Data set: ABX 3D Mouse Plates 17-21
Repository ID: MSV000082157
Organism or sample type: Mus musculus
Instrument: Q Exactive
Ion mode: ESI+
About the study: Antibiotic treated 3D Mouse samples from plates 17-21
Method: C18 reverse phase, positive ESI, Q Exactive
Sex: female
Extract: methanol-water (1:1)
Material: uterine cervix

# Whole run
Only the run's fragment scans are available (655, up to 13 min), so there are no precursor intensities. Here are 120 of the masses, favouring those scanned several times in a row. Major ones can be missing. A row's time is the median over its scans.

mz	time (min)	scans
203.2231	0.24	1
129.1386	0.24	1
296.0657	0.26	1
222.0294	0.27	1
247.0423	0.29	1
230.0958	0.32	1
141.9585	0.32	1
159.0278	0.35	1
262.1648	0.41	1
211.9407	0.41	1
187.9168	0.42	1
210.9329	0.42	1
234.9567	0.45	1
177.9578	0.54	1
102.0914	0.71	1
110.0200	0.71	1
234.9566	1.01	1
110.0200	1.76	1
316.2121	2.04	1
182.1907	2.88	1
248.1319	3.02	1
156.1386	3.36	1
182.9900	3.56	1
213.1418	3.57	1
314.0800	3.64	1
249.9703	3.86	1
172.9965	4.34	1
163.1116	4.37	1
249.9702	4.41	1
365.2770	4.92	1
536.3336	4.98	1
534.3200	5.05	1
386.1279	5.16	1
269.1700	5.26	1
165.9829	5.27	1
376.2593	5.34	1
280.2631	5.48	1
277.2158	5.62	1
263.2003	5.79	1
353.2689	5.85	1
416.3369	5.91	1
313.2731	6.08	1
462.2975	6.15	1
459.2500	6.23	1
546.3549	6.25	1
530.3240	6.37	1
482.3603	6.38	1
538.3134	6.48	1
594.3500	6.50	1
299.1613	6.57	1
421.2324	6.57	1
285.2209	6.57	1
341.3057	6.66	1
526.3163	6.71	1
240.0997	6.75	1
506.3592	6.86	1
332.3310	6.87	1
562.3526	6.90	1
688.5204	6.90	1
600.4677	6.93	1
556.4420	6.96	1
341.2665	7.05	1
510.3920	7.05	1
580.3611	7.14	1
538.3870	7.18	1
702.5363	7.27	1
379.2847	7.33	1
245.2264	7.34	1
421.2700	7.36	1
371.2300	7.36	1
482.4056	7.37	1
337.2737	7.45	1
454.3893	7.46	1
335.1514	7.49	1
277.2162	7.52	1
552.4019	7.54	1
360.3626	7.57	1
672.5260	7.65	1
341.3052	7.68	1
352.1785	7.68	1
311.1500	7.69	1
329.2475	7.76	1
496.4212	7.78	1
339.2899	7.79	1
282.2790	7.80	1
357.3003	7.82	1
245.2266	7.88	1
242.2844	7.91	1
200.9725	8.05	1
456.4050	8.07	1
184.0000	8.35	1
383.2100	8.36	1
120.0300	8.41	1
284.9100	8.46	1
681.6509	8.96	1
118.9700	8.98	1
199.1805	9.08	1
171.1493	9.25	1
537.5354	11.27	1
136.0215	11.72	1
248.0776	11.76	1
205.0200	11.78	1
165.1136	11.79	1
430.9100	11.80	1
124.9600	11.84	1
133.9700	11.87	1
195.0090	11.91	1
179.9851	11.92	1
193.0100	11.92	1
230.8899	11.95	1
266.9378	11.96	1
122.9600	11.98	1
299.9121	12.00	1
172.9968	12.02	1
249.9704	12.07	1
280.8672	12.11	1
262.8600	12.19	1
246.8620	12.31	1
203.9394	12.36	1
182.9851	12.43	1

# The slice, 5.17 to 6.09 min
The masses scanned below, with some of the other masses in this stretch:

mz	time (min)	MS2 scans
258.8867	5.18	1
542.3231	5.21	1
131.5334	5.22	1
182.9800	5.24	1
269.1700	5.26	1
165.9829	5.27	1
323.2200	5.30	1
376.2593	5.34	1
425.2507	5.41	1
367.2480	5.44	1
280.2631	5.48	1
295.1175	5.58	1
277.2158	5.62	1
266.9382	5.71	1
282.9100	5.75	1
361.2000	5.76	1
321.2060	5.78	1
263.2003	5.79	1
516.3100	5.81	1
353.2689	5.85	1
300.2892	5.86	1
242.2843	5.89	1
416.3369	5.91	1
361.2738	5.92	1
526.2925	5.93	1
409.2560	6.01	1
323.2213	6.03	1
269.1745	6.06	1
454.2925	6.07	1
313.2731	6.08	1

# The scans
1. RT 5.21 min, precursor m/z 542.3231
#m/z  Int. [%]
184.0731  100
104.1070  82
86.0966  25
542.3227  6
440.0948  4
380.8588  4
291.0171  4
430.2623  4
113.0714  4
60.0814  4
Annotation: Level 3: LPC 20:5 | C28H48NO7P | [M+H]+. The chain is known only by its carbons and double bonds.
Fragment ions:
  86.0966 C5H12N+
  104.1070 C5H14NO+
  184.0731 C5H15NO4P+
  542.3227 precursor

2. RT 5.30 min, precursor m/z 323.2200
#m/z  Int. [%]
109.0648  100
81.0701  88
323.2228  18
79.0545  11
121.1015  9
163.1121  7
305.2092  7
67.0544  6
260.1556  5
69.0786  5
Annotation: Ion formula C19H31O4+; adduct and structure open. (p = 0.99).
Fragment ions:
  67.0544 C5H7+
  79.0545 C6H7+
  81.0701 C6H9+
  109.0648 C7H9O+
  121.1015 C9H13+
  163.1121 C11H15O+
  323.2228 precursor

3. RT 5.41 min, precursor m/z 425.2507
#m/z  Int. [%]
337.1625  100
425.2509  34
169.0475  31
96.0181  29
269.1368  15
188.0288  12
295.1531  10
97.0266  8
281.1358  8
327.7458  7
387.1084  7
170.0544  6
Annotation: Likely formula C21H38O7 ([M+Na]+, ion C21H38NaO7+). (p = 0.92).
Fragment ions:
  97.0266 C3H6NaO2+
  169.0475 C6H10NaO4+
  269.1368 C12H22NaO5+
  281.1358 C13H22NaO5+
  337.1625 C16H26NaO6+
  425.2509 precursor

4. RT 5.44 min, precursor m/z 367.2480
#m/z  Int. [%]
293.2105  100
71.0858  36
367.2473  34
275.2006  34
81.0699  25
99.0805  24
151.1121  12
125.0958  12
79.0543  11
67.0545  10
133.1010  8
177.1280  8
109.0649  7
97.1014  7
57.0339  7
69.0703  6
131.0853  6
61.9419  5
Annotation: Ion formula C21H35O5+; adduct and structure open. This ion alone may not settle the call. (p = 0.94).
Fragment ions:
  57.0339 C3H5O+
  67.0545 C5H7+
  69.0703 C5H9+
  71.0858 C5H11+
  79.0543 C6H7+
  81.0699 C6H9+
  97.1014 C7H13+
  99.0805 C6H11O+
  109.0649 C7H9O+
  125.0958 C8H13O+
  131.0853 C10H11+
  133.1010 C10H13+
  151.1121 C10H15O+
  177.1280 C12H17O+
  275.2006 C18H27O2+
  293.2105 C18H29O3+
  367.2473 precursor

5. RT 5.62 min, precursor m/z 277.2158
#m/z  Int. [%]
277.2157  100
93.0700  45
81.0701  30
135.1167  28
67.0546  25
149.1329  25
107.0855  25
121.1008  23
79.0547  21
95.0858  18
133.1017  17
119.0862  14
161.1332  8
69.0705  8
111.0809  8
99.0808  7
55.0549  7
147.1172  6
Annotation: Ion formula C18H29O2+; adduct and structure open. (p = 1.00).
Fragment ions:
  55.0549 C4H7+
  67.0546 C5H7+
  69.0705 C5H9+
  79.0547 C6H7+
  81.0701 C6H9+
  93.0700 C7H9+
  95.0858 C7H11+
  99.0808 C6H11O+
  107.0855 C8H11+
  111.0809 C7H11O+
  119.0862 C9H11+
  121.1008 C9H13+
  133.1017 C10H13+
  135.1167 C10H15+
  147.1172 C11H15+
  149.1329 C11H17+
  161.1332 C12H17+
  277.2157 precursor

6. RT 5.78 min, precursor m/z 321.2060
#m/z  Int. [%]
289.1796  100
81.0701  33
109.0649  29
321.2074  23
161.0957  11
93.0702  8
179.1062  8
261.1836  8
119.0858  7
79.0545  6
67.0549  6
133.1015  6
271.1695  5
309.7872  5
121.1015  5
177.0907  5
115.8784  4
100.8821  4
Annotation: Ion formula C19H29O4+; adduct and structure open. (p = 0.98).
Fragment ions:
  67.0549 C5H7+
  79.0545 C6H7+
  81.0701 C6H9+
  93.0702 C7H9+
  109.0649 C7H9O+
  119.0858 C9H11+
  121.1015 C9H13+
  133.1015 C10H13+
  161.0957 C11H13O+
  177.0907 C11H13O2+
  179.1062 C11H15O2+
  271.1695 C18H23O2+
  289.1796 C18H25O3+
  321.2074 precursor

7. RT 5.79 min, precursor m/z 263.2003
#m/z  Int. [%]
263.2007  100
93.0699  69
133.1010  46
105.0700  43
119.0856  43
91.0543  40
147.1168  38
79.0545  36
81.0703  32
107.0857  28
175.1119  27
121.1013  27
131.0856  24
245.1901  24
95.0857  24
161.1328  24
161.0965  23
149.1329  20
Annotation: Ion formula C17H27O2+; adduct and structure open. (p = 1.00).
Fragment ions:
  79.0545 C6H7+
  81.0703 C6H9+
  91.0543 C7H7+
  93.0699 C7H9+
  95.0857 C7H11+
  105.0700 C8H9+
  107.0857 C8H11+
  119.0856 C9H11+
  121.1013 C9H13+
  131.0856 C10H11+
  133.1010 C10H13+
  147.1168 C11H15+
  149.1329 C11H17+
  161.0965 C11H13O+
  161.1328 C12H17+
  175.1119 C12H15O+
  245.1901 C17H25O+
  263.2007 precursor

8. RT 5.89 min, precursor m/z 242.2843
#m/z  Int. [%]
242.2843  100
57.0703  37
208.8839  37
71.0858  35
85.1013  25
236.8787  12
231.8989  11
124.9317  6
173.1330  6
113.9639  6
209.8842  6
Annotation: Ion formula C16H36N+; adduct and structure open. (p = 1.00). Likely class: Organonitrogen compounds.
Fragment ions:
  57.0703 C4H9+
  71.0858 C5H11+
  85.1013 C6H13+
  242.2843 precursor

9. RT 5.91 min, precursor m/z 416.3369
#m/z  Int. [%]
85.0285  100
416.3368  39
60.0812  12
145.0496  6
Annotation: acylcarnitine; CAR 16:0;O; C23H45NO5; [M+H]+.
Fragment ions:
  60.0812 C3H10N+
  85.0285 C4H5O2+
  145.0496 C6H9O4+
  416.3368 precursor

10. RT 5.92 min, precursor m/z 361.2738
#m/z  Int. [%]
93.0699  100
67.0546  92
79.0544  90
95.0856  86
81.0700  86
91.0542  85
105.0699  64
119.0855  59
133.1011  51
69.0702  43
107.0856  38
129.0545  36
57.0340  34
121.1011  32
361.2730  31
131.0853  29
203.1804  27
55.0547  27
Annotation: Ion formula C23H37O3+; adduct and structure open. (p = 1.00).
Fragment ions:
  55.0547 C4H7+
  57.0340 C3H5O+
  67.0546 C5H7+
  69.0702 C5H9+
  79.0544 C6H7+
  81.0700 C6H9+
  91.0542 C7H7+
  93.0699 C7H9+
  95.0856 C7H11+
  105.0699 C8H9+
  107.0856 C8H11+
  119.0855 C9H11+
  121.1011 C9H13+
  129.0545 C6H9O3+
  131.0853 C10H11+
  133.1011 C10H13+
  203.1804 C15H23+
  361.2730 precursor

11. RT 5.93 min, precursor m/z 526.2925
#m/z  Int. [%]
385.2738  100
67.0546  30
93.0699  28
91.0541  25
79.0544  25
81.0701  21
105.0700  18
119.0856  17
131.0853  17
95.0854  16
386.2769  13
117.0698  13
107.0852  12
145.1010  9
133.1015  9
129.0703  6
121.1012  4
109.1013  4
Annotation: Fragments are those of a lysophosphatidylethanolamine. Mass fits LPE 22:6, C27H44NO7P, as [M+H]+.
Fragment ions:
  67.0546 C5H7+
  79.0544 C6H7+
  81.0701 C6H9+
  91.0541 C7H7+
  93.0699 C7H9+
  95.0854 C7H11+
  105.0700 C8H9+
  107.0852 C8H11+
  117.0698 C9H9+
  119.0856 C9H11+
  129.0703 C10H9+
  131.0853 C10H11+
  133.1015 C10H13+
  145.1010 C11H13+
  385.2738 C25H37O3+

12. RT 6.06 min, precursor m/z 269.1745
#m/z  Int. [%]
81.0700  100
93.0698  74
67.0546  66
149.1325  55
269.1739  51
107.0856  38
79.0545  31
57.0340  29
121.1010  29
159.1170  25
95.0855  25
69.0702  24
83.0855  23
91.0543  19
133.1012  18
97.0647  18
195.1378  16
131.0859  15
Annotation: Ion formula C15H25O4+; adduct and structure open. (p = 1.00).
Fragment ions:
  57.0340 C3H5O+
  67.0546 C5H7+
  69.0702 C5H9+
  79.0545 C6H7+
  81.0700 C6H9+
  83.0855 C6H11+
  91.0543 C7H7+
  93.0698 C7H9+
  95.0855 C7H11+
  97.0647 C6H9O+
  107.0856 C8H11+
  121.1010 C9H13+
  131.0859 C10H11+
  133.1012 C10H13+
  149.1325 C11H17+
  159.1170 C12H15+
  195.1378 C12H19O2+
  269.1739 precursor

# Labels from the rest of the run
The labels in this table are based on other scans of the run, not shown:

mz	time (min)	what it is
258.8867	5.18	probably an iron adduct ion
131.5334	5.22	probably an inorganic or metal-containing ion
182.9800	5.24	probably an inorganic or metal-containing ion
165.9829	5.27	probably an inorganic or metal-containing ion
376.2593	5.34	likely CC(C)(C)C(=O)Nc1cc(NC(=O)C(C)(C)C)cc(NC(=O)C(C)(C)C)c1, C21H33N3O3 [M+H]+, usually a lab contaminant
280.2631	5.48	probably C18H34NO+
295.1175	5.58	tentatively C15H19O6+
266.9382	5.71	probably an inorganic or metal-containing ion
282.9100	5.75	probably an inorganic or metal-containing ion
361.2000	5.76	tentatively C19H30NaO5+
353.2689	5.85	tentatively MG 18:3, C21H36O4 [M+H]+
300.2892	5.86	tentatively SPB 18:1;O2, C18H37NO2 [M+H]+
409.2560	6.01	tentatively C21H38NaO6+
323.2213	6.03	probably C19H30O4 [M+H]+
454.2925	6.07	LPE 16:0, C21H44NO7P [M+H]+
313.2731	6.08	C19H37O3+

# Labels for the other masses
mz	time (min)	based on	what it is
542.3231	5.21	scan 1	LPC 20:5, C28H48NO7P [M+H]+
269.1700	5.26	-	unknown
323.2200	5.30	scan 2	C19H31O4+
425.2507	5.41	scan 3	probably C21H38O7 [M+Na]+
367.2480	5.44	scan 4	probably C21H35O5+
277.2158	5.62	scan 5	C18H29O2+
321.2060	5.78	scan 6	C19H29O4+
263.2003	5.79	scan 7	C17H27O2+
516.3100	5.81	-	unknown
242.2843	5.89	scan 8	C16H36N+
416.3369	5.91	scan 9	CAR 16:0;O, C23H45NO5 [M+H]+
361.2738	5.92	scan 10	C23H37O3+
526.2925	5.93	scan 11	LPE 22:6, C27H44NO7P [M+H]+
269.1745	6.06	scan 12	C15H25O4+